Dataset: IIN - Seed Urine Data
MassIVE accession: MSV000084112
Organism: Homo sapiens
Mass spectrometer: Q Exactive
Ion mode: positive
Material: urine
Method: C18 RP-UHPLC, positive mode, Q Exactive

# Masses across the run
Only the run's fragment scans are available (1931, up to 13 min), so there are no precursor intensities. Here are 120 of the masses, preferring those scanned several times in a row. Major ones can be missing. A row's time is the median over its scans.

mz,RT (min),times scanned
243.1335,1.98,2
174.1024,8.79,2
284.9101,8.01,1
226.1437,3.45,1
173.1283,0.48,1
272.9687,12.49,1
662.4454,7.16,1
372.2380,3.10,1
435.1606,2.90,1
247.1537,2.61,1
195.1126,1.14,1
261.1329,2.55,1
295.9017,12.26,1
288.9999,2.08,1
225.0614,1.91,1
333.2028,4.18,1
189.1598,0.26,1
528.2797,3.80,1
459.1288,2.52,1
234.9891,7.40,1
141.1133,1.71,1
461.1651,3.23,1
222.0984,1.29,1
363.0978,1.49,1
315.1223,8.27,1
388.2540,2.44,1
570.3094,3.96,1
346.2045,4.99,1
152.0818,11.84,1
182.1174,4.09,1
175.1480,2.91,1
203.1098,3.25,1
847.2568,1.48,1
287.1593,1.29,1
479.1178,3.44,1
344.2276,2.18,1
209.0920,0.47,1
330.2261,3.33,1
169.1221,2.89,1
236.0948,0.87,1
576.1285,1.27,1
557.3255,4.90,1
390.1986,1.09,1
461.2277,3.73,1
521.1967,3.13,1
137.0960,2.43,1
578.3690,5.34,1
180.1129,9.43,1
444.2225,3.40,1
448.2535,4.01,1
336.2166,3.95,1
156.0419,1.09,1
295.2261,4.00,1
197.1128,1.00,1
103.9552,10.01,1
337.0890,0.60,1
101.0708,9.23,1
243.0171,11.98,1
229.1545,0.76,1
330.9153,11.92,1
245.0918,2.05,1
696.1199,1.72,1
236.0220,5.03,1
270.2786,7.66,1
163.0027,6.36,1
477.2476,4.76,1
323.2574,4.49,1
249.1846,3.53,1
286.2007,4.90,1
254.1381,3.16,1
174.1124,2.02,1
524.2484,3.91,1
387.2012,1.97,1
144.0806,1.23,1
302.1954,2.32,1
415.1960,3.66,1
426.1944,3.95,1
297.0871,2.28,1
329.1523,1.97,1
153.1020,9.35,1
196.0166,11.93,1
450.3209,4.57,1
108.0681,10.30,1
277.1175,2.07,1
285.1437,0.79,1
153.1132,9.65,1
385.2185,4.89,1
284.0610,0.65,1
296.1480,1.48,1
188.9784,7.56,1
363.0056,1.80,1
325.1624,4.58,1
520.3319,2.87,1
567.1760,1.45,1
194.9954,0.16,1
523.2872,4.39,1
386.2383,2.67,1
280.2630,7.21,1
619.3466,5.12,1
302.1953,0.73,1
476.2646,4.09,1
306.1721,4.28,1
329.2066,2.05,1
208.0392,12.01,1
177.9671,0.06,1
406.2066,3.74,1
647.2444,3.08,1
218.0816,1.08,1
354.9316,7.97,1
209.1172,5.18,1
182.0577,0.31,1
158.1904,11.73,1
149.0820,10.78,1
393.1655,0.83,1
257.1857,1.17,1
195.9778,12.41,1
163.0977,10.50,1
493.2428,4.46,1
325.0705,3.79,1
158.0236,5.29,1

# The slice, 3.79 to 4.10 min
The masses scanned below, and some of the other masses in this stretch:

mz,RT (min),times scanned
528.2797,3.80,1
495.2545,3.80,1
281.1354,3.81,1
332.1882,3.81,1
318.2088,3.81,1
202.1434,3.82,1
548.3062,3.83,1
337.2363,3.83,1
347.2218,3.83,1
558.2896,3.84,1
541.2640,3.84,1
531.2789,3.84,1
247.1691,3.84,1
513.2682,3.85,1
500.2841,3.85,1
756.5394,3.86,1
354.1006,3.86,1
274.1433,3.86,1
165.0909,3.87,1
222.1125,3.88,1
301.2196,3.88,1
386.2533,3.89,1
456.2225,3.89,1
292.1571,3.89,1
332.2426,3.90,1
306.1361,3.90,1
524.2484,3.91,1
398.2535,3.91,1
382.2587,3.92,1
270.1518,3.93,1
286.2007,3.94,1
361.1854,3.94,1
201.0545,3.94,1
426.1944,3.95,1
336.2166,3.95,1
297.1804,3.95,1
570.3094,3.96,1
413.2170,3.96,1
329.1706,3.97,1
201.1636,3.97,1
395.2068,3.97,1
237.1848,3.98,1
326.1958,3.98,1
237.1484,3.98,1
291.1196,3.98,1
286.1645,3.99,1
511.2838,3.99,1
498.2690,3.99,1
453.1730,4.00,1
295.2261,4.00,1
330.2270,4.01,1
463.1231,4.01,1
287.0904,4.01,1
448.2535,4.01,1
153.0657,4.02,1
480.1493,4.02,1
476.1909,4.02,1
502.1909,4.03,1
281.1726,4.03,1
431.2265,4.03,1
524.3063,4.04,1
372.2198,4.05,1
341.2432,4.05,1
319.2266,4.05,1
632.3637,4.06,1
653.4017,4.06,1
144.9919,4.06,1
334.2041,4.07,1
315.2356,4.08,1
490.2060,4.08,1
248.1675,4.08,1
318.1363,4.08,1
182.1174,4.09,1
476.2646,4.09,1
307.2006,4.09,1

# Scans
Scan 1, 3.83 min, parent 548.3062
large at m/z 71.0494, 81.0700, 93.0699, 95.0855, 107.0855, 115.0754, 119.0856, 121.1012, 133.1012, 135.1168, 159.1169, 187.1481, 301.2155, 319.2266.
C26H46NO11+; most likely C26H42O11 as [M+NH4]+. No structure assigned.

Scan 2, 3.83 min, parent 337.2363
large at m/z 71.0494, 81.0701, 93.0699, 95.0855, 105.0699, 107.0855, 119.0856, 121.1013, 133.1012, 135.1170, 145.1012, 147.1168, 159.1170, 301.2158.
Ion formula C20H33O4+; adduct and structure open.

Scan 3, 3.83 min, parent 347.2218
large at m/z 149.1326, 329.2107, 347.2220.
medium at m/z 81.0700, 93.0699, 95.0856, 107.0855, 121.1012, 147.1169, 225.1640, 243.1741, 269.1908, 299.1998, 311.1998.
Ion formula C21H31O4+; adduct and structure open. Likely class: Steroids and steroid derivatives.

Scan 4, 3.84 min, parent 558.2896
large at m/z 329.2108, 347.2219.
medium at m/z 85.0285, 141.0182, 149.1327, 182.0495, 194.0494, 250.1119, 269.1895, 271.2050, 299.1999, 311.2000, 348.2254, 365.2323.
C27H44NO11+; most likely C27H40O11 as [M+NH4]+. No structure assigned.
Candidates for C27H40O11 [M+NH4]+, with the chance of each:
  CC12CCC(OC3OC(C(=O)O)C(O)C(O)C3O)CC1CCC1C2C(=O)CC2(C)C1CCC2(O)C(=O)CO 30%
  CC12CCC(O)CC1CCC1C2C(=O)CC2(C)C1CCC2(O)C(=O)COC1OC(C(=O)O)C(O)C(O)C1O 19%
  none of these 51%

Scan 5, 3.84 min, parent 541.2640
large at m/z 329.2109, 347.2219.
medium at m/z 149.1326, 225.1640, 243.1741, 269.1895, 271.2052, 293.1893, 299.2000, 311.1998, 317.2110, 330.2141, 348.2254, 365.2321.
Appears at about the same time as scan 4, and the two masses fit one molecule, C27H40O11, as [M+NH4]+ there and [M+H]+ here. Fragment formulas: 347.2219 C21H31O4+, 329.2109 C21H29O3+. Tentatively CC12CCC(OC3OC(C(=O)O)C(O)C(O)C3O)CC1CCC1C2C(=O)CC2(C)C1CCC2(O)C(=O)CO or a related isomer (C27H40O11, [M+H]+).
Candidates for C27H40O11 [M+H]+, with the chance of each:
  CC12CCC(OC3OC(C(=O)O)C(O)C(O)C3O)CC1CCC1C2C(=O)CC2(C)C1CCC2(O)C(=O)CO 33%
  CC12CCC(O)CC1CCC1C2C(=O)CC2(C)C1CCC2(O)C(=O)COC1OC(C(=O)O)C(O)C(O)C1O 23%
  none of these 44%

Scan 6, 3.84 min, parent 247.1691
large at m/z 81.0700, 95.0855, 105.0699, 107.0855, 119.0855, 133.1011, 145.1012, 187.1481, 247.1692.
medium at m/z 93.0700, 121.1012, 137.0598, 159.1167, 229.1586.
C16H23O2+; most likely C16H22O2 as [M+H]+. No structure assigned.

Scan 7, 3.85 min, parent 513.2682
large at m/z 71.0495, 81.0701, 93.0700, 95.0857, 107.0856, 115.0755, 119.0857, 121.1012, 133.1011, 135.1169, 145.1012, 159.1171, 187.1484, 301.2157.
Comes out with scan 1, and together they fit one molecule, C26H42O11, as [M+NH4]+ there and [M+H-H2O]+ here. The ion is then C26H41O10+.

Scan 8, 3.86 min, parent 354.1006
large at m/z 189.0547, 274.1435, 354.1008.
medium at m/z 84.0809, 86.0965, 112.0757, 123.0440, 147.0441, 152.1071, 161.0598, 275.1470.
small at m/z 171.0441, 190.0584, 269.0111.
Fragment formulas: 274.1435 C16H20NO3+, 189.0547 C11H9O3+, 161.0598 C10H9O2+, 152.1071 C9H14NO+, 123.0440 C7H7O2+, 86.0965 C5H12N+. C16H20NO6S+; most likely C16H19NO6S as [M+H]+. No structure assigned.
Candidates for C16H19NO6S [M+H]+, with the chance of each:
  O=C(C=CC=Cc1ccc(O)c(OS(=O)(=O)O)c1)N1CCCCC1 (in silico) 8%
  O=C(C=CC=Cc1ccc(OS(=O)(=O)O)c(O)c1)N1CCCCC1 (in silico) 7%
  none of these 85%

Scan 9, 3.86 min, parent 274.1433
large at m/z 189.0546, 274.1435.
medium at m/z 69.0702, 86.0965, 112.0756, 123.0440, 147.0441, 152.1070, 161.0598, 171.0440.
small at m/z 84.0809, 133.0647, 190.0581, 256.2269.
Ion formula C16H20NO3+; adduct and structure open. Likely class: Piperidines.

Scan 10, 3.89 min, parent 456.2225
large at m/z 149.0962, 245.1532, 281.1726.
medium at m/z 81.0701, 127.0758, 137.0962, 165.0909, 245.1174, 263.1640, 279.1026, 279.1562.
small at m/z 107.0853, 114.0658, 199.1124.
C22H34NO9+; most likely C22H30O9 as [M+NH4]+. No structure assigned. Likely class: Organooxygen compounds.

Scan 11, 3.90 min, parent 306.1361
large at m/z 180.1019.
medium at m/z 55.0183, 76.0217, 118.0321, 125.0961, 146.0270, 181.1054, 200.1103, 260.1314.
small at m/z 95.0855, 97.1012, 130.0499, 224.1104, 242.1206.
C13H24NO5S+; most likely C13H23NO5S as [M+H]+. No structure assigned. This scan alone may not settle the call.

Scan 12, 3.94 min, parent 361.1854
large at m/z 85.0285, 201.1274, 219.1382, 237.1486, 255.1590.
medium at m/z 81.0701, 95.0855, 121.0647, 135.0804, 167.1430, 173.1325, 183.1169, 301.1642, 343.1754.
Ion formula C17H29O8+; adduct and structure open.

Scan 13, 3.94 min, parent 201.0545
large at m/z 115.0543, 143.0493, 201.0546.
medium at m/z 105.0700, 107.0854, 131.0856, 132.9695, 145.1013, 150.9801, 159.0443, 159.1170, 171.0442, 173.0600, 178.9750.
Ion formula C12H9O3+; adduct and structure open.

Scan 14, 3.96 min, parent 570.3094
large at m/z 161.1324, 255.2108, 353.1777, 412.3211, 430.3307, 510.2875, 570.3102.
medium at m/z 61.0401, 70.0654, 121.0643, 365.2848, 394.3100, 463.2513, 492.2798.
Fragment formulas: 510.2875 C27H44NO6S+, 412.3211 C27H42NO2+, 161.1324 C12H17+. C29H48NO8S+; most likely C29H47NO8S as [M+H]+. No structure assigned. Likely class: Steroids and steroid derivatives.

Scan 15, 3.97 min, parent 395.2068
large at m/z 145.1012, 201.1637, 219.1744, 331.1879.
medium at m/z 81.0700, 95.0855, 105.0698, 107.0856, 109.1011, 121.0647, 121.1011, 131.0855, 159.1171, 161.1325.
Ion formula probably C21H31O7+.

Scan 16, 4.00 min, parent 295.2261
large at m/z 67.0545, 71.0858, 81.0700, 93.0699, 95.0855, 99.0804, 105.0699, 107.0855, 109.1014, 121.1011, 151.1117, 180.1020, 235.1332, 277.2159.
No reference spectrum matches. Formula: undetermined. Precursor loses H2O to 277.2159. By mass alone: 121.1011 C9H13+, 95.0855 C7H11+, 93.0699 C7H9+, 81.0700 C6H9+, 71.0858 C5H11+.

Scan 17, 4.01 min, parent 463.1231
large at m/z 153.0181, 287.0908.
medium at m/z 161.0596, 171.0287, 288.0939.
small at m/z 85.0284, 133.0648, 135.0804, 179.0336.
Ion formula C22H23O11+; adduct and structure open. Likely class: Flavonoids.

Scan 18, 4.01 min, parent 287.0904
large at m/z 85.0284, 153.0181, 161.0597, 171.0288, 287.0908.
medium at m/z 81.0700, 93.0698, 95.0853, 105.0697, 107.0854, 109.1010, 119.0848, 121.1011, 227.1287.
Peaks explained: 171.0288 C7H7O5+, 161.0597 C10H9O2+, 153.0181 C7H5O4+, 85.0284 C4H5O2+. Tentatively isosakuranetin, COc1ccc(C2CC(=O)c3c(O)cc(O)cc3O2)cc1 or a related isomer (C16H14O5, [M+H]+).
Candidates for C16H14O5 [M+H]+, with the chance of each:
  isosakuranetin, COc1ccc(C2CC(=O)c3c(O)cc(O)cc3O2)cc1 35%
  none of these 65%

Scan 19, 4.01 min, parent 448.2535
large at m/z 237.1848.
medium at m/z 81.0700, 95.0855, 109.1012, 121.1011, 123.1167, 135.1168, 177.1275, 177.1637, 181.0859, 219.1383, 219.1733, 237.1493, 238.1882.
C21H38NO9+; most likely C21H34O9 as [M+NH4]+. No structure assigned.

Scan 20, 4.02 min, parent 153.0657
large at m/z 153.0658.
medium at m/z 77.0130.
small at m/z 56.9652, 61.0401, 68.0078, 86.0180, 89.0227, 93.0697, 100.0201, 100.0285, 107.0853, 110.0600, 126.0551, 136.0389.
Assigned ions: 136.0389 C7H6NO2+, 110.0600 C6H8NO+, 77.0130 C4HN2+. Likely N1-Methyl-2-pyridone-5-carboxamide, Cn1cc(C(N)=O)ccc1=O (C7H8N2O2, [M+H]+).

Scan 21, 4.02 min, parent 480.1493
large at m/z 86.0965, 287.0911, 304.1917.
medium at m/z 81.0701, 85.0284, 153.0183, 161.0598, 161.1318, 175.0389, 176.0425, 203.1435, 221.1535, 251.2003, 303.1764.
Ion formula probably C22H26NO11+.

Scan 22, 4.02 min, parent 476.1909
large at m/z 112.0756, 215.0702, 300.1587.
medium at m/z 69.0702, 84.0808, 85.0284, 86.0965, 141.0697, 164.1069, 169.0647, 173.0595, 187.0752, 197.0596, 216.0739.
C24H30NO9+; most likely C24H29NO9 as [M+H]+. No structure assigned.

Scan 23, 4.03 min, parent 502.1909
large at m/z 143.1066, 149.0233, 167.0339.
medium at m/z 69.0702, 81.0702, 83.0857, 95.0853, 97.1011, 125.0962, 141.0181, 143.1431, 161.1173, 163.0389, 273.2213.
Fragments: 149.0233 C8H5O3+, 143.1066 C8H15O2+. C22H32NO12+; most likely C22H28O12 as [M+NH4]+. No structure assigned. Likely class: Organooxygen compounds.

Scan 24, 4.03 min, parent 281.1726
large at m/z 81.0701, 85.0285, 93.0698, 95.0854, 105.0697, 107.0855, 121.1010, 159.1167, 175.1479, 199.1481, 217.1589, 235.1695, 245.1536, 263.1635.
Ion formula probably C14H26NaO4+. May be an in-source fragment.

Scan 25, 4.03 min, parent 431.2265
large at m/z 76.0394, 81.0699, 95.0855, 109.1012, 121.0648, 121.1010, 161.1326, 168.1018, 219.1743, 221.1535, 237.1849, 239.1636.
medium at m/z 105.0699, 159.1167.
Elutes with scan 19, and together they fit one molecule, C21H34O9, as [M+NH4]+ there and [M+H]+ here. The ion is then C21H35O9+.

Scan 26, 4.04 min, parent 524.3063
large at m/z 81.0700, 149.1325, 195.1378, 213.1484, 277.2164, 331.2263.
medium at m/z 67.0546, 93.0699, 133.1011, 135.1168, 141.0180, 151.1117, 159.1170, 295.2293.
Ion formula C24H46NO11+; adduct and structure open. Likely class: Fatty Acyls.

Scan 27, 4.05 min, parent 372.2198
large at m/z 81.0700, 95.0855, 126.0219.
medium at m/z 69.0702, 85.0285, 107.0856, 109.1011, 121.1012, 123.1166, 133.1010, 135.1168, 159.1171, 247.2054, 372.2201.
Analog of FA 18:3 amide of taurine; mass difference -14.0157, -CH2. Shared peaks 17, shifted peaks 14. Ion C19H34NO4S+, neutral C19H33NO4S. Treat the relationship as a lead only.

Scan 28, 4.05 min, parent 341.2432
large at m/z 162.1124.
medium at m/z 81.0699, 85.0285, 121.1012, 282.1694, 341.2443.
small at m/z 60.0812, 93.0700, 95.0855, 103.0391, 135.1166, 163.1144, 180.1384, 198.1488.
Assigned product ions: 282.1694 C15H24NO4+, 162.1124 C7H16NO3+. C18H33N2O4+; most likely C18H32N2O4 as [M+H]+. No structure assigned.

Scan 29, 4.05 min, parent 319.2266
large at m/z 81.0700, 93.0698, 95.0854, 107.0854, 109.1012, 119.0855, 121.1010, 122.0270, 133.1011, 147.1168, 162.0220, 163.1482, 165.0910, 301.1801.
C20H31O3+; most likely C20H30O3 as [M+H]+. No structure assigned.
Candidates for C20H30O3 [M+H]+, with the chance of each:
  Steviol, C=C1CC23CCC4C(C)(C(=O)O)CCCC4(C)C2CCC1(O)C3 13%
  none of these 87%

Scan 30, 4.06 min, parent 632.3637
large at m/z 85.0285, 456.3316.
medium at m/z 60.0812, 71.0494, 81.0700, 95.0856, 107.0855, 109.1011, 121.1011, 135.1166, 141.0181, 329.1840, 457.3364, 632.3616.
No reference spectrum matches. Ranked ion formulas (unconfirmed): C31H54NO12+, score 0.65. Precursor loses C6H8O6 to 456.3316. By mass alone: 109.1011 C8H13+, 95.0856 C7H11+, 85.0285 C4H5O2+, 81.0700 C6H9+, 60.0812 C3H10N+. Often a marker: 85.0285 (the acylcarnitine marker); isomers are possible.

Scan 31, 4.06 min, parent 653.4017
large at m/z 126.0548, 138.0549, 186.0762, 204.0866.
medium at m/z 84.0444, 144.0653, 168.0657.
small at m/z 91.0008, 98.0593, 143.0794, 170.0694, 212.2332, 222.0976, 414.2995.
Tentatively CC(=O)NC1C(OC2CCC3(C)C(C2)CC(O)C2C3CCC3(C)C(C(C)CCC(=O)NCC(=O)O)CCC23)OC(CO)C(O)C1O or a related isomer (C34H56N2O10, [M+H]+). Likely class: Steroids and steroid derivatives.

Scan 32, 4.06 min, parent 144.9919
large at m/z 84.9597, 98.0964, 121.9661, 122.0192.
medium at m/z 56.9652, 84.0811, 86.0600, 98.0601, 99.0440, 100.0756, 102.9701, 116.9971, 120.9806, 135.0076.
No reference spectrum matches. Formula: undetermined. Precursor loses CO to 116.9971.

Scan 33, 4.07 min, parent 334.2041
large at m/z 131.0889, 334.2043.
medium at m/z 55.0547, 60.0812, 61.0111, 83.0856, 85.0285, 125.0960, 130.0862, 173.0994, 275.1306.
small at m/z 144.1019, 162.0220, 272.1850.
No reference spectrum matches. Ranked ion formulas (unconfirmed): C16H32NO4S+, score 0.87. Top candidate: [M+H]+ of C16H31NO4S. By mass alone: 130.0862 C6H12NO2+, 125.0960 C8H13O+, 85.0285 C4H5O2+, 83.0856 C6H11+, 60.0812 C3H10N+. Often a marker: 85.0285 (the acylcarnitine marker); isomers are possible.

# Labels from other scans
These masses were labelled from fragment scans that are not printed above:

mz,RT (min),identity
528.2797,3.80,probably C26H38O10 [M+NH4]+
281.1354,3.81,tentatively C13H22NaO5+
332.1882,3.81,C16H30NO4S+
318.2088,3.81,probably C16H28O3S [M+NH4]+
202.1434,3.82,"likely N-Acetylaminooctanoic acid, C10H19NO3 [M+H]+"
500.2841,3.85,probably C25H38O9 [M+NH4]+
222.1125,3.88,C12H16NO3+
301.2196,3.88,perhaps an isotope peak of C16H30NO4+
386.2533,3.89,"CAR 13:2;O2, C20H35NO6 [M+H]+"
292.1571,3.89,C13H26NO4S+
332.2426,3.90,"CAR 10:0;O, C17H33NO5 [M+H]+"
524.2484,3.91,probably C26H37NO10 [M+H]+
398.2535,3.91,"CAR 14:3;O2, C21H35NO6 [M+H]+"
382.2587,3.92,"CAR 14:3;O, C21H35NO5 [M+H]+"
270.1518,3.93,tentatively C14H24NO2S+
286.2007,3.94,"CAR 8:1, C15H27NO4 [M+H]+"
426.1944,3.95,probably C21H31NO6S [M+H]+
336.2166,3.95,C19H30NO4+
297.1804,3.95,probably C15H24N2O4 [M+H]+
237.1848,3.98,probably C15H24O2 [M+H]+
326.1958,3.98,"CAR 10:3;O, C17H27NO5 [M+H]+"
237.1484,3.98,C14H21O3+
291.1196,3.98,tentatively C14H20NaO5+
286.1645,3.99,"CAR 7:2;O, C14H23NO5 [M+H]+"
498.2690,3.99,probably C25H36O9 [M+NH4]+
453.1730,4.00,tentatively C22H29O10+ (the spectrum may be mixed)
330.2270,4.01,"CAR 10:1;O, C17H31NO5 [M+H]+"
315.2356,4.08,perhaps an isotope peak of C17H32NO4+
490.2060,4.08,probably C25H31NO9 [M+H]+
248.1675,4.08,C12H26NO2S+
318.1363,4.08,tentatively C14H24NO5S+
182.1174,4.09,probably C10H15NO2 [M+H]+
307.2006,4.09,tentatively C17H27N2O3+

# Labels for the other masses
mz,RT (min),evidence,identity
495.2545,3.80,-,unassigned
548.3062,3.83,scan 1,probably C26H42O11 [M+NH4]+
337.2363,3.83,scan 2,C20H33O4+
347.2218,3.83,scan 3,C21H31O4+
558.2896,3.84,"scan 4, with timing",probably [M+NH4]+ of the molecule that gives 541.2640 (C27H40O11)
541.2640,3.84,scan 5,"tentatively CC12CCC(OC3OC(C(=O)O)C(O)C(O)C3O)CC1CCC1C2C(=O)CC2(C)C1CCC2(O)C(=O)CO or an isomer, C27H40O11 [M+H]+"
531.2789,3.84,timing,probably [M+H]+ of the molecule that gives 548.3062 (C26H42O11)
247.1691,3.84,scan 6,probably C16H22O2 [M+H]+
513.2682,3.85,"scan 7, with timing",probably [M+H-H2O]+ of the molecule that gives 548.3062 (C26H42O11)
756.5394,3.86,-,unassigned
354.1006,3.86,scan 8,probably C16H19NO6S [M+H]+
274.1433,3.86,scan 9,C16H20NO3+
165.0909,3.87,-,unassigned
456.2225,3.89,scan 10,probably C22H30O9 [M+NH4]+
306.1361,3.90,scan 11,probably C13H23NO5S [M+H]+
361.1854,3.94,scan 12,C17H29O8+
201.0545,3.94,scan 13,C12H9O3+
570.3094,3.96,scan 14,probably C29H47NO8S [M+H]+
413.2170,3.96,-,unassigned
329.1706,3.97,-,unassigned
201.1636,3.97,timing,probably [M+H-2H2O]+ of the molecule that gives 237.1848 (C15H24O2)
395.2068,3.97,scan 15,tentatively C21H31O7+
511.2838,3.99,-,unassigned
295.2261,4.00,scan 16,unassigned
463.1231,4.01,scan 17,C22H23O11+
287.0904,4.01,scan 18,"tentatively isosakuranetin or an isomer, C16H14O5 [M+H]+"
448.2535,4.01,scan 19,probably C21H34O9 [M+NH4]+
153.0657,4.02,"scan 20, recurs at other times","likely N1-Methyl-2-pyridone-5-carboxamide, C7H8N2O2 [M+H]+ (perhaps background, or a peak's tail)"
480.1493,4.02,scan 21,tentatively C22H26NO11+
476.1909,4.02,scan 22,probably C24H29NO9 [M+H]+
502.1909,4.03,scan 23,probably C22H28O12 [M+NH4]+
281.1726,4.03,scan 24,tentatively C14H26NaO4+
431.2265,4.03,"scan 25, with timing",probably [M+H]+ of the molecule that gives 448.2535 (C21H34O9)
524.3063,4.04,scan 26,C24H46NO11+
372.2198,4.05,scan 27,C19H34NO4S+
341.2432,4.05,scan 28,probably C18H32N2O4 [M+H]+
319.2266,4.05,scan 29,probably C20H30O3 [M+H]+
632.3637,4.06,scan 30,unassigned
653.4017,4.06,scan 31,"tentatively CC(=O)NC1C(OC2CCC3(C)C(C2)CC(O)C2C3CCC3(C)C(C(C)CCC(=O)NCC(=O)O)CCC23)OC(CO)C(O)C1O or an isomer, C34H56N2O10 [M+H]+"
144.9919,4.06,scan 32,unassigned
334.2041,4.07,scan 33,unassigned
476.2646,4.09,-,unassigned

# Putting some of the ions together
- At 3.83 min, 3 masses probably come from one molecule, C26H42O11: 548.3062 [M+NH4]+, 531.2789 [M+H]+ and 513.2682 [M+H-H2O]+.
- At 3.84 min, 2 masses probably come from one molecule, tentatively CC12CCC(OC3OC(C(=O)O)C(O)C(O)C3O)CC1CCC1C2C(=O)CC2(C)C1CCC2(O)C(=O)CO or an isomer (C27H40O11): 541.2640 [M+H]+ and 558.2896 [M+NH4]+.
- At 3.98 min, 2 masses probably come from one molecule, C15H24O2: 237.1848 [M+H]+ and 201.1636 [M+H-2H2O]+.
- At 4.01 min, 2 masses probably come from one molecule, C21H34O9: 448.2535 [M+NH4]+ and 431.2265 [M+H]+.